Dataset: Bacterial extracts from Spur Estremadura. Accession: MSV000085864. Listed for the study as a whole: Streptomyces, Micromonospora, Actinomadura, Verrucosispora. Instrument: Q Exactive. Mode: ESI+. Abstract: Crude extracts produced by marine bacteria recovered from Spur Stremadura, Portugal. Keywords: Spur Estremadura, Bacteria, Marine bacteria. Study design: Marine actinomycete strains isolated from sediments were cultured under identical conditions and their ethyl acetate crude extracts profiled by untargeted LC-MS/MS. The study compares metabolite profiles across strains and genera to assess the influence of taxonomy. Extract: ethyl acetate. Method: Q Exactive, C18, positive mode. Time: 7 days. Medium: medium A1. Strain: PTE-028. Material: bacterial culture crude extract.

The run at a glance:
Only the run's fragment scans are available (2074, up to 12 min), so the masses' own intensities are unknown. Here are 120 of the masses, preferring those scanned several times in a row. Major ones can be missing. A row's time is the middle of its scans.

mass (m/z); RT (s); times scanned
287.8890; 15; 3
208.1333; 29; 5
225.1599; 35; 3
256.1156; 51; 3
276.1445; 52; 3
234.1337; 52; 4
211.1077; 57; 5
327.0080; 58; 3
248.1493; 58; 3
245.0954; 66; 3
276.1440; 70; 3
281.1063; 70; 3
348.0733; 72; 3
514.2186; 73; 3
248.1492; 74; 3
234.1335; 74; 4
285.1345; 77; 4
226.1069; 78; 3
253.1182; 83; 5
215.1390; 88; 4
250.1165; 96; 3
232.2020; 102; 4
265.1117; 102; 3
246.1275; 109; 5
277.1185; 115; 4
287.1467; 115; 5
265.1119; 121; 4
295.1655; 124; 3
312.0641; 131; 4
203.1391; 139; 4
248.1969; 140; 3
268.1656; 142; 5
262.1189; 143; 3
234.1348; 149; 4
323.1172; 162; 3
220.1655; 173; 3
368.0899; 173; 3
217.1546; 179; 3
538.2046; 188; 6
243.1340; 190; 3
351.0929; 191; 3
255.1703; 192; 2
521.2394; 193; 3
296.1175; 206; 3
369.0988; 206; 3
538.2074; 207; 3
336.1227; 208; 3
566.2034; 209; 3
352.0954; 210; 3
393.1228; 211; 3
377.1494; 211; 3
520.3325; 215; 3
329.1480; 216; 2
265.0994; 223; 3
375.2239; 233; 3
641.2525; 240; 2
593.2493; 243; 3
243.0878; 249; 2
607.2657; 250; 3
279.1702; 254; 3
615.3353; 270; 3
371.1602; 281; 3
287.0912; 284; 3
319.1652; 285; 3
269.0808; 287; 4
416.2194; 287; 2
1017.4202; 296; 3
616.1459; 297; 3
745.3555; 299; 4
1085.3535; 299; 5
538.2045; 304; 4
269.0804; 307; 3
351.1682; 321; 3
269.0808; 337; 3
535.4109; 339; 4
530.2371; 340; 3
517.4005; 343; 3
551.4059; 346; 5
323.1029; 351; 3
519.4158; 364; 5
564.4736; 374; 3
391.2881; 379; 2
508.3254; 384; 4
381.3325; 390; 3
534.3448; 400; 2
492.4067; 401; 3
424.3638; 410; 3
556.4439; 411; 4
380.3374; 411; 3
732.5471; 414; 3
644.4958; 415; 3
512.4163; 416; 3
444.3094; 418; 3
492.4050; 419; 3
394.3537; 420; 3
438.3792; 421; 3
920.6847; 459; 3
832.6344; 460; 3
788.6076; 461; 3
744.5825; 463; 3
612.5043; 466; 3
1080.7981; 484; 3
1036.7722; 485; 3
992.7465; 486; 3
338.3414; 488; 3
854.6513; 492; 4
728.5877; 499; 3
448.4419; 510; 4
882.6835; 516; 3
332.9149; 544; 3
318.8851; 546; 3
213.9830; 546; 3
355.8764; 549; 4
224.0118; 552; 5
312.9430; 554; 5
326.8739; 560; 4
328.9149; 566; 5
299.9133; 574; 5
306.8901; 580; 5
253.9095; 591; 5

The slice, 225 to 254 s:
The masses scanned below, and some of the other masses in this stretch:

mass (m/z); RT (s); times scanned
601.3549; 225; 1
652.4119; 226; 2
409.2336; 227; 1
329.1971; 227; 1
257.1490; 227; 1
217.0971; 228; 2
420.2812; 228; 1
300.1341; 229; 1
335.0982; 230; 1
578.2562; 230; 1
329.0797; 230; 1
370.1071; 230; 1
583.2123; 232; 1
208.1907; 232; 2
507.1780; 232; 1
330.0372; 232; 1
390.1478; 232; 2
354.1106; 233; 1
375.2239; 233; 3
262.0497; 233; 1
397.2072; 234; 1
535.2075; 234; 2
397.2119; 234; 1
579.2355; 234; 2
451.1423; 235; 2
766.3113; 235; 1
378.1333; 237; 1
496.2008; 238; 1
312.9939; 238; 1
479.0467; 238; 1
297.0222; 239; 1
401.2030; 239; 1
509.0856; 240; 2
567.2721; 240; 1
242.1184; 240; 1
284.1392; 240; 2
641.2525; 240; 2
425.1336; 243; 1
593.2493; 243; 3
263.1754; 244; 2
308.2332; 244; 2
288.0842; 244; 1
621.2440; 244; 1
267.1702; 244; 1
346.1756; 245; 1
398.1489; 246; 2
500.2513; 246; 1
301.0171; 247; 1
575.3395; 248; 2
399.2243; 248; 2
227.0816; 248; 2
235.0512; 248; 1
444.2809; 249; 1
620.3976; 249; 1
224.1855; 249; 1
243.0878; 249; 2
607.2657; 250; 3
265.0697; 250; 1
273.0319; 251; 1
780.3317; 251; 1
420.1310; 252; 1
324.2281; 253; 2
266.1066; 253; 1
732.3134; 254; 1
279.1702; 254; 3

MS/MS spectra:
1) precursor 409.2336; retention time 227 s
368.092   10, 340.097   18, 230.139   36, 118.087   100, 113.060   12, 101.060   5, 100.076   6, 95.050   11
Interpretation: Fragments with one fitting formula: 118.087 C5H12NO2+, 113.060 C6H9O2+, 101.060 C5H9O2+, 100.076 C5H10NO+, 95.050 C6H7O+. Candidate ion formulas, none certain: C21H33N2O6+ 0.35. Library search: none.

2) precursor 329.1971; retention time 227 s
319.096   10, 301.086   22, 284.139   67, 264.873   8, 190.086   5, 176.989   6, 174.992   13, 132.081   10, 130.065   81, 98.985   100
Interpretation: Mass differences fit C2H7N to 284.139. Fragments with one fitting formula: 132.081 C9H10N+, 130.065 C9H8N+. No confident formula. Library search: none.

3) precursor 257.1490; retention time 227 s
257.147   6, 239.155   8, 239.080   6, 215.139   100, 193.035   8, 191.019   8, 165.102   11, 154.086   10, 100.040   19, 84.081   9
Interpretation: Ion C12H21N2O4+, likely [M+H]+ of C12H20N2O4; structure open. Confidence 0.94. Class: Carboxylic acids and derivatives.
Assigned peaks: m/z 257.147 C12H21N2O4+ (precursor); m/z 215.139 C10H19N2O3+ (C2H2O lost); m/z 165.102 C9H13N2O+ (C3H8O3 lost); m/z 154.086 C8H12NO2+; m/z 100.040 C4H6NO2+; m/z 84.081 C5H10N+
Chance of each structure for C12H20N2O4 [M+H]+: CC(=O)N(O)CCCCCCN1C(=O)CCC1=O (in silico): 13%; not listed: 87%

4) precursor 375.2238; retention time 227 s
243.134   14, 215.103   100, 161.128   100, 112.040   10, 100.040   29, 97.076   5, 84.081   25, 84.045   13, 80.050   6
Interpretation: Ion C16H31N4O6+, likely [M+H]+ of C16H30N4O6; structure open. Confidence 0.98.
Assigned peaks: m/z 243.134 C11H19N2O4+; m/z 215.103 C9H15N2O4+; m/z 161.128 C7H17N2O2+; m/z 112.040 C5H6NO2+; m/z 100.040 C4H6NO2+; m/z 97.076 C5H9N2+; m/z 84.081 C5H10N+; m/z 84.045 C4H6NO+; m/z 80.050 C5H6N+

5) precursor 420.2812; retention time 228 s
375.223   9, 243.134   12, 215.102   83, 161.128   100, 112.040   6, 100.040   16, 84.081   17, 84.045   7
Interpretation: Fragments with one fitting formula: 112.040 C5H6NO2+, 100.040 C4H6NO2+, 84.081 C5H10N+, 84.045 C4H6NO+. No confident formula. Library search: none.

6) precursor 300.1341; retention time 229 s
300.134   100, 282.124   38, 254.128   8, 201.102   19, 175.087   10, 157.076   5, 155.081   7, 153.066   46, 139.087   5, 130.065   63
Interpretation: Ion C16H18N3O3+, likely [M+H]+ of C16H17N3O3; structure open. Confidence 0.75.
Assigned peaks: m/z 300.134 C16H18N3O3+ (precursor); m/z 282.124 C16H16N3O2+ (H2O lost); m/z 254.128 C15H16N3O+ (CH2O2 lost); m/z 201.102 C12H13N2O+ (C4H5NO2 lost); m/z 175.087 C10H11N2O+; m/z 157.076 C10H9N2+; m/z 155.081 C7H11N2O2+; m/z 153.066 C7H9N2O2+; m/z 139.087 C7H11N2O+; m/z 130.065 C9H8N+
Chance of each structure for C16H17N3O3 [M+H]+: O=C1C2CC3(O)c4ccccc4NC3N2C(=O)C2CCCN12: 15%; not listed: 85%

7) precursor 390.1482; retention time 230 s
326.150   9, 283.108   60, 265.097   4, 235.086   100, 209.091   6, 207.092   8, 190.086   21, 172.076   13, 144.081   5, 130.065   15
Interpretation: Ion C19H24N3O4S+, likely [M+H]+ of C19H23N3O4S; structure open. Confidence 0.78.
Assigned peaks: m/z 326.150 C18H20N3O3+ (CH4OS lost); m/z 283.108 C16H15N2O3+; m/z 265.097 C16H13N2O2+; m/z 235.086 C15H11N2O+; m/z 209.091 C10H13N2O3+; m/z 207.092 C14H11N2+; m/z 190.086 C11H12NO2+; m/z 172.076 C11H10NO+; m/z 144.081 C10H10N+; m/z 130.065 C9H8N+

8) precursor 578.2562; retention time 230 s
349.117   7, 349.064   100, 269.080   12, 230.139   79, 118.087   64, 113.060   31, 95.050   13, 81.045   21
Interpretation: Fragments with one fitting formula: 118.087 C5H12NO2+, 113.060 C6H9O2+, 95.050 C6H7O+, 81.045 C4H5N2+. No confident formula. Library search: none.

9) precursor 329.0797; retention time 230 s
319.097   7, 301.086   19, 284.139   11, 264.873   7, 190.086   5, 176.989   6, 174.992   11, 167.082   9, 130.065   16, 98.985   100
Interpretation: Mass differences fit CO to 301.086. Fragments with one fitting formula: 130.065 C9H8N+. No confident formula. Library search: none.

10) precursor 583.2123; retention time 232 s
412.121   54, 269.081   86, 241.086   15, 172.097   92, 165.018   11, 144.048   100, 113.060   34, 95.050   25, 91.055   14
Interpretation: Fragments with one fitting formula: 113.060 C6H9O2+, 95.050 C6H7O+, 91.055 C7H7+. Candidate ion formulas, none certain: C18H39N4O15S+ 0.15. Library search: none.

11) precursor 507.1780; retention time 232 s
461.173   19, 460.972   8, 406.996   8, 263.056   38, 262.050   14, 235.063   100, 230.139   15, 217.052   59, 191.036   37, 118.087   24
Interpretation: Mass differences fit CH2O2 to 461.173. Fragments with one fitting formula: 118.087 C5H12NO2+. Candidate ion formulas, none certain: C24H31N2O8S+ 0.12; C27H27N2O8+ 0.11. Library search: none.

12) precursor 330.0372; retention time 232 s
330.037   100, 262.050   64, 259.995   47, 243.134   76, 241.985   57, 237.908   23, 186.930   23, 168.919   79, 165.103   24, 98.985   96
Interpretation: No confident formula. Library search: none.

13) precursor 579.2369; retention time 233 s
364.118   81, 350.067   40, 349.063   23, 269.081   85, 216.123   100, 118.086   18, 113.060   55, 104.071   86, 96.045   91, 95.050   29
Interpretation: Fragments with one fitting formula: 118.086 C5H12NO2+, 113.060 C6H9O2+, 104.071 C4H10NO2+, 96.045 C5H6NO+, 95.050 C6H7O+. No confident formula. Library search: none.

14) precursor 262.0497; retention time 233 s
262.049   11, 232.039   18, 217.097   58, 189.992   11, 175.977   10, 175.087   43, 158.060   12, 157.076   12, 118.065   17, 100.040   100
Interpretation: Mass differences fit CH2O to 232.039. Fragments with one fitting formula: 157.076 C10H9N2+, 118.065 C8H8N+, 100.040 C4H6NO2+. No confident formula. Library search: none.

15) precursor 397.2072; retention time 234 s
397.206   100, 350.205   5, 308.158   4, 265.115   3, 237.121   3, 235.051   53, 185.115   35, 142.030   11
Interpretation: Appears at about the same time as scan 4, and the two masses fit one molecule, C16H30N4O6, as [M+H]+ there and [M+Na]+ here. That would make the ion C16H30N4NaO6+.

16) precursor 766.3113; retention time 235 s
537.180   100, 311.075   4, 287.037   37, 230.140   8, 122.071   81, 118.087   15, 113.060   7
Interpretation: Fragments with one fitting formula: 118.087 C5H12NO2+, 113.060 C6H9O2+. No confident formula. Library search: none.

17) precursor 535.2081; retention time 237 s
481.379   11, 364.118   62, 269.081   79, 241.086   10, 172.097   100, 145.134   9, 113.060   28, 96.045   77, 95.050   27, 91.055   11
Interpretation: Ion C29H31N2O8+, likely [M+H]+ of C29H30N2O8; structure open. Confidence 0.74.
Assigned peaks: m/z 364.118 C21H18NO5+; m/z 269.081 C16H13O4+; m/z 241.086 C15H13O3+; m/z 172.097 C8H14NO3+; m/z 145.134 C7H17N2O+; m/z 113.060 C6H9O2+; m/z 96.045 C5H6NO+; m/z 95.050 C6H7O+; m/z 91.055 C7H7+

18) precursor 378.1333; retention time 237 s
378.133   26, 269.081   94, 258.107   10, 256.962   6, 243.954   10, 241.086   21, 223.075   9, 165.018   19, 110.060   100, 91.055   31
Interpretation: Candidate ion formulas, none certain: C22H20NO5+ 0.76. Under C22H20NO5+: fragment formulas: 269.081 C16H13O4+, 241.086 C15H13O3+, 223.075 C15H11O2+, 165.018 C8H5O4+, 110.060 C6H8NO+, 91.055 C7H7+. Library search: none.

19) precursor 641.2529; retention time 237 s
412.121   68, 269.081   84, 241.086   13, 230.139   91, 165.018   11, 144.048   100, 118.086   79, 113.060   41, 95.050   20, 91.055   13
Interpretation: Fragments with one fitting formula: 118.086 C5H12NO2+, 113.060 C6H9O2+, 95.050 C6H7O+, 91.055 C7H7+. No confident formula. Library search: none.

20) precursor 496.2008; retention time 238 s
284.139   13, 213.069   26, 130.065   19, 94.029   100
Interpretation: Fragments with one fitting formula: 130.065 C9H8N+, 94.029 C5H4NO+. No confident formula. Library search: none.

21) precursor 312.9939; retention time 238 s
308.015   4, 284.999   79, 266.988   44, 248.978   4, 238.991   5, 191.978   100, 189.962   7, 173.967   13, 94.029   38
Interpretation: Mass differences fit CO to 284.999, CH2O2 to 266.988. Candidate ion formulas, none certain: C11H9N2O5S2+ 0.50. Top candidate: [M+H]+ of C11H8N2O5S2. Under C11H9N2O5S2+: peaks explained: 284.999 C10H9N2O4S2+, 266.988 C10H7N2O3S2+, 191.978 C5H6NO3S2+, 189.962 C5H4NO3S2+, 173.967 C5H4NO2S2+, 94.029 C5H4NO+. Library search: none.

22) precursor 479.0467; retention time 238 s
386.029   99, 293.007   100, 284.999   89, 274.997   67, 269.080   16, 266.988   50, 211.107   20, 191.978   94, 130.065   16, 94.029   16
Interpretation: Fragments with one fitting formula: 130.065 C9H8N+, 94.029 C5H4NO+. No confident formula. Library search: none.

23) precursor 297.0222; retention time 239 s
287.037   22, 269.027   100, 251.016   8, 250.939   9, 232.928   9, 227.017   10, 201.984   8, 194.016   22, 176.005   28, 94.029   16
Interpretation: Mass differences fit CO to 269.027. Fragments with one fitting formula: 94.029 C5H4NO+. No confident formula. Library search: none.

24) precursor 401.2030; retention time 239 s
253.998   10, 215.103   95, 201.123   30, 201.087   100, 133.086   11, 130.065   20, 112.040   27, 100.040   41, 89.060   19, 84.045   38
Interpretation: Best ion formula, uncertain: C17H29N4O7+. Confidence 0.57.
Assigned peaks: m/z 215.103 C9H15N2O4+; m/z 201.123 C9H17N2O3+; m/z 201.087 C8H13N2O4+; m/z 133.086 C6H13O3+; m/z 130.065 C9H8N+; m/z 112.040 C5H6NO2+; m/z 100.040 C4H6NO2+; m/z 89.060 C4H9O2+; m/z 84.045 C4H6NO+

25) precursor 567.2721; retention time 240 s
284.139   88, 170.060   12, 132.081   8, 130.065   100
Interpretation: Composition C32H35N6O4+; not identified further. Confidence 1.00. Class: Carboxylic acids and derivatives.
Assigned peaks: m/z 284.139 C16H18N3O2+; m/z 170.060 C11H8NO+; m/z 132.081 C9H10N+; m/z 130.065 C9H8N+

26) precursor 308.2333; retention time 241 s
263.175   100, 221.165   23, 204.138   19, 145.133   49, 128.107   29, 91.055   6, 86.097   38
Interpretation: Best ion formula, uncertain: C17H30N3O2+. Confidence 0.80.
Assigned peaks: m/z 263.175 C15H23N2O2+ (C2H7N lost); m/z 221.165 C13H21N2O+ (C4H9NO lost); m/z 204.138 C13H18NO+; m/z 145.133 C7H17N2O+; m/z 128.107 C7H14NO+; m/z 91.055 C7H7+; m/z 86.097 C5H12N+

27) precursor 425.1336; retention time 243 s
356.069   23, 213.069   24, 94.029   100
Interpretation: Fragments with one fitting formula: 94.029 C5H4NO+. Candidate ion formulas, none certain: C22H21N2O7+ 0.40. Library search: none.

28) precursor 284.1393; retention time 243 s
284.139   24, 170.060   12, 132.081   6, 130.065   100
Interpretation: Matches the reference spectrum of cyclo(L-Trp-L-Pro). Formula C16H17N3O2, ion [M+H]+, structure O=C1NC(Cc2c[nH]c3ccccc23)C(=O)N2CCCC12. (Carboxylic acids and derivatives).
Assigned peaks: m/z 284.139 C16H18N3O2+ (precursor); m/z 170.060 C11H8NO+; m/z 132.081 C9H10N+; m/z 130.065 C9H8N+ indolylmethyl (quinolinium)

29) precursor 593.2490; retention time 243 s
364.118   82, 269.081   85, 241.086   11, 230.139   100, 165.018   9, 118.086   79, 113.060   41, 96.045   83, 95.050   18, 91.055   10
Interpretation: Fragments with one fitting formula: 118.086 C5H12NO2+, 113.060 C6H9O2+, 96.045 C5H6NO+, 95.050 C6H7O+, 91.055 C7H7+. Candidate ion formulas, none certain: C32H37N2O9+ 0.08. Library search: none.

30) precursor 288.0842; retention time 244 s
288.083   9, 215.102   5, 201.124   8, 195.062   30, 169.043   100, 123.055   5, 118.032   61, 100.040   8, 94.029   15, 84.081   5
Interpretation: Best ion formula, uncertain: C13H15NNaO5+. Another ion of the same compound would help confirm this. Some main peaks are unassigned, so the spectrum may be mixed.

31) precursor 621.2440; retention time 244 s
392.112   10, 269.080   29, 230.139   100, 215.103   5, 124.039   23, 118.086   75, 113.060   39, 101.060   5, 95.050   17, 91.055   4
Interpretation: Fragments with one fitting formula: 118.086 C5H12NO2+, 113.060 C6H9O2+, 95.050 C6H7O+. No confident formula. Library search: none.

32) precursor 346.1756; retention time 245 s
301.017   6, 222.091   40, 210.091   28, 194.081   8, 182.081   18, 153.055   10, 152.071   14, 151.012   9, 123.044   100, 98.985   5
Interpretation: Ion C18H24N3O4+, likely [M+H]+ of C18H23N3O4; structure open. Confidence 0.72.
Assigned peaks: m/z 222.091 C15H12NO+; m/z 210.091 C14H12NO+; m/z 194.081 C10H12NO3+; m/z 182.081 C9H12NO3+; m/z 153.055 C8H9O3+; m/z 152.071 C8H10NO2+; m/z 123.044 C7H7O2+

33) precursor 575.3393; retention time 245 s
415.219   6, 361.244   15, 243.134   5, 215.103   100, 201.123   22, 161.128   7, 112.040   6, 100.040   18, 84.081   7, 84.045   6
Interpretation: Ion C25H47N6O9+, likely [M+H]+ of C25H46N6O9; structure open. Confidence 0.99.
Assigned peaks: m/z 415.219 C18H31N4O7+; m/z 361.244 C16H33N4O5+; m/z 243.134 C11H19N2O4+; m/z 215.103 C9H15N2O4+; m/z 201.123 C9H17N2O3+; m/z 161.128 C7H17N2O2+; m/z 112.040 C5H6NO2+; m/z 100.040 C4H6NO2+; m/z 84.081 C5H10N+; m/z 84.045 C4H6NO+

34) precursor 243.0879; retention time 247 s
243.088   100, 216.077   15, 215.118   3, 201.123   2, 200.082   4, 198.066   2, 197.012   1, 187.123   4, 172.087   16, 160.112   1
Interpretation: C12H10N4O2, seen as [M+H]+; assigned to lumichrome, Cc1cc2nc3[nH]c(=O)[nH]c(=O)c3nc2cc1C. Confidence 0.92. Class: Pteridines and derivatives.
Assigned peaks: m/z 243.088 C12H11N4O2+ (precursor); m/z 216.077 C11H10N3O2+ (HCN lost); m/z 200.082 C11H10N3O+ (HNCO lost); m/z 198.066 C11H8N3O+ (CH3NO lost); m/z 172.087 C10H10N3+ (C2HNO2 lost)
Chance of each structure for C12H10N4O2 [M+H]+: lumichrome, Cc1cc2nc3[nH]c(=O)[nH]c(=O)c3nc2cc1C: 92%; not listed: 8%

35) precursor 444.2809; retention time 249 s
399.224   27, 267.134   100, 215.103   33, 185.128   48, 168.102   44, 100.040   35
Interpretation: Mass differences fit C2H7N to 399.224. Fragments with one fitting formula: 100.040 C4H6NO2+. No confident formula. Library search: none.

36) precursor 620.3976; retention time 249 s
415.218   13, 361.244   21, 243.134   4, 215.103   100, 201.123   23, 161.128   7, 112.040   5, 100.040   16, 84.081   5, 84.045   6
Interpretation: Tentatively CC(=O)NCCCCCN(O)C(=O)CCC(=O)NCCCCCN(O)C(=O)CCC(=O)NCCCCCN(O)C(C)=O or a related isomer (C27H50N6O9, [M+NH4]+). Confidence 0.51.
Assigned peaks: m/z 415.218 C18H31N4O7+; m/z 361.244 C16H33N4O5+; m/z 243.134 C11H19N2O4+; m/z 215.103 C9H15N2O4+; m/z 201.123 C9H17N2O3+; m/z 161.128 C7H17N2O2+; m/z 112.040 C5H6NO2+; m/z 100.040 C4H6NO2+; m/z 84.081 C5H10N+; m/z 84.045 C4H6NO+
Chance of each structure for C27H50N6O9 [M+NH4]+: CC(=O)NCCCCCN(O)C(=O)CCC(=O)NCCCCCN(O)C(=O)CCC(=O)NCCCCCN(O)C(C)=O: 38%; not listed: 62%

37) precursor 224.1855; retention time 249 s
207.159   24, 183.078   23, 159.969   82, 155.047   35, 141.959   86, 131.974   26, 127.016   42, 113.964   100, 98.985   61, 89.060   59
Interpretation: Composition C10H26NO4+; not identified further. Some main peaks are unassigned, so the spectrum may be mixed.

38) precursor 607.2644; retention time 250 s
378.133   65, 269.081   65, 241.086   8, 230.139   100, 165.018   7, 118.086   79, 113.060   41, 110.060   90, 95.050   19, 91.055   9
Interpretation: Fragments with one fitting formula: 118.086 C5H12NO2+, 113.060 C6H9O2+, 110.060 C6H8NO+, 95.050 C6H7O+, 91.055 C7H7+. No confident formula. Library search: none.

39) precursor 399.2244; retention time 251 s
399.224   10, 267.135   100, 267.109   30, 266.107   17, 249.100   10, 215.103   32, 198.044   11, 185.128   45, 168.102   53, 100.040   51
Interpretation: Fragments with one fitting formula: 100.040 C4H6NO2+. No confident formula. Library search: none.

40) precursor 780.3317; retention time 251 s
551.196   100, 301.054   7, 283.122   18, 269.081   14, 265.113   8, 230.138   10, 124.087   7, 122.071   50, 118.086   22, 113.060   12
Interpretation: Fragments with one fitting formula: 118.086 C5H12NO2+, 113.060 C6H9O2+. No confident formula. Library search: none.

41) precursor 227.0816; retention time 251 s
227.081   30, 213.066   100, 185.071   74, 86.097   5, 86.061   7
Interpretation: [M+H]+ of C13H10N2O2; best candidate, uncertain: methyl 9H-pyrido[3,4-b]indole-3-carboxylate, COC(=O)c1cc2c(cn1)[nH]c1ccccc12. Confidence 0.63.
Assigned peaks: m/z 227.081 C13H11N2O2+ (precursor); m/z 213.066 C12H9N2O2+ (CH2 lost); m/z 185.071 C11H9N2O+ (C2H2O lost)
Chance of each structure for C13H10N2O2 [M+H]+: methyl 9H-pyrido[3,4-b]indole-3-carboxylate, COC(=O)c1cc2c(cn1)[nH]c1ccccc12: 63%; COC(=O)c1nccc2c1[nH]c1ccccc12: 12%; not listed: 25%

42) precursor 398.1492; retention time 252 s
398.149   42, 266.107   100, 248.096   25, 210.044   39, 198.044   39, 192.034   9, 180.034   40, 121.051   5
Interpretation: Ion C16H24N5O5S+, likely [M+H]+ of C16H23N5O5S; structure open. Confidence 0.95. Class: Purine nucleosides.
Assigned peaks: m/z 398.149 C16H24N5O5S+ (precursor); m/z 266.107 C11H16N5OS+; m/z 192.034 C7H6N5S+; m/z 180.034 C6H6N5S+; m/z 121.051 C5H5N4+
Chance of each structure for C16H23N5O5S [M+H]+: 2-Methylthioribosyl-trans-zeatin, CSc1nc(NCC=C(C)CO)c2ncn(C3OC(CO)C(O)C3O)c2n1: 8%; CC(C)=CCNc1nc(S(C)=O)nc2c1ncn2C1OC(CO)C(O)C1O (in silico): 4%; not listed: 88%

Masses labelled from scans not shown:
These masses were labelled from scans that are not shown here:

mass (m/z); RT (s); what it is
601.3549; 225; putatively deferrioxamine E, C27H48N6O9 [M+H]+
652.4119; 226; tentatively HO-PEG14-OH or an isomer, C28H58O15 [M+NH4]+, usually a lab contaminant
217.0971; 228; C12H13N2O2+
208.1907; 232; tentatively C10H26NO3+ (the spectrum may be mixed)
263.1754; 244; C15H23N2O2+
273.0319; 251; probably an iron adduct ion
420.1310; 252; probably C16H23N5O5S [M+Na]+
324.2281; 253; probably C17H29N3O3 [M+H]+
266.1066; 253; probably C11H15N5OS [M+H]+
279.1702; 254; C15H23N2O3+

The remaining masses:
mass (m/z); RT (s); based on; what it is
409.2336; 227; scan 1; not assigned
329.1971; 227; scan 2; not assigned
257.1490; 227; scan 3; probably C12H20N2O4 [M+H]+
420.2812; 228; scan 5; not assigned
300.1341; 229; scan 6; probably C16H17N3O3 [M+H]+
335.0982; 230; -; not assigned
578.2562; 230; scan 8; not assigned
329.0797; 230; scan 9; not assigned
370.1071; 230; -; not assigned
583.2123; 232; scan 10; not assigned
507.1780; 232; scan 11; not assigned
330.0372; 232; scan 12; not assigned
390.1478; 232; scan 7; probably C19H23N3O4S [M+H]+
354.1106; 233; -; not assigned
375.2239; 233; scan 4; probably C16H30N4O6 [M+H]+
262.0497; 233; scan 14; not assigned
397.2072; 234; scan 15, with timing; probably [M+Na]+ of the molecule that gives 375.2239 (C16H30N4O6)
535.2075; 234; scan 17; probably C29H30N2O8 [M+H]+
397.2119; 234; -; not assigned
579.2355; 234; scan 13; not assigned
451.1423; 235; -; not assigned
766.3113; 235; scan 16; not assigned
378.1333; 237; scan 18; not assigned
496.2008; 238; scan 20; not assigned
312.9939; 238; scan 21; not assigned
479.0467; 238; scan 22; not assigned
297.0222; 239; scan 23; not assigned
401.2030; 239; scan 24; tentatively C17H29N4O7+
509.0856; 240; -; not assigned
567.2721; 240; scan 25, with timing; probably [2M+H]+ of the molecule that gives 284.1392 (putatively cyclo(L-Trp-L-Pro))
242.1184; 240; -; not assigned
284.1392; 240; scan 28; putatively cyclo(L-Trp-L-Pro), C16H17N3O2 [M+H]+
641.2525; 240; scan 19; not assigned
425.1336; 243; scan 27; not assigned
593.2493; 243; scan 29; not assigned
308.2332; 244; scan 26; tentatively C17H30N3O2+
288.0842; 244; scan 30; tentatively C13H15NNaO5+ (the spectrum may be mixed)
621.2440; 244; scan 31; not assigned
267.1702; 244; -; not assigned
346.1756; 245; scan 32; probably C18H23N3O4 [M+H]+
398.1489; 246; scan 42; probably C16H23N5O5S [M+H]+
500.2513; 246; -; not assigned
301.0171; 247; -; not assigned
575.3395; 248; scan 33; probably C25H46N6O9 [M+H]+
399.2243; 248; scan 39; not assigned
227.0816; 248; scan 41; tentatively methyl 9H-pyrido[3,4-b]indole-3-carboxylate, C13H10N2O2 [M+H]+
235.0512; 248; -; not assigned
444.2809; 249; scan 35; not assigned
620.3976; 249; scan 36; tentatively CC(=O)NCCCCCN(O)C(=O)CCC(=O)NCCCCCN(O)C(=O)CCC(=O)NCCCCCN(O)C(C)=O or an isomer, C27H50N6O9 [M+NH4]+
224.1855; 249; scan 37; probably C10H26NO4+ (the spectrum may be mixed)
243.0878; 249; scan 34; lumichrome, C12H10N4O2 [M+H]+
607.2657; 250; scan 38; not assigned
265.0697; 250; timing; probably [M+Na]+ of the molecule that gives 243.0878 (lumichrome)
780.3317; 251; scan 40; not assigned
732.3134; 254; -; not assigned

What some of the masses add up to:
- At 233 s, 2 masses probably come from one molecule, C16H30N4O6: 375.2239 [M+H]+ and 397.2072 [M+Na]+.
- At 240 s, 2 masses probably come from one molecule, putatively cyclo(L-Trp-L-Pro) (C16H17N3O2): 284.1392 [M+H]+ and 567.2721 [2M+H]+.
- At 249 s, 2 masses probably come from one molecule, lumichrome (C12H10N4O2): 243.0878 [M+H]+ and 265.0697 [M+Na]+.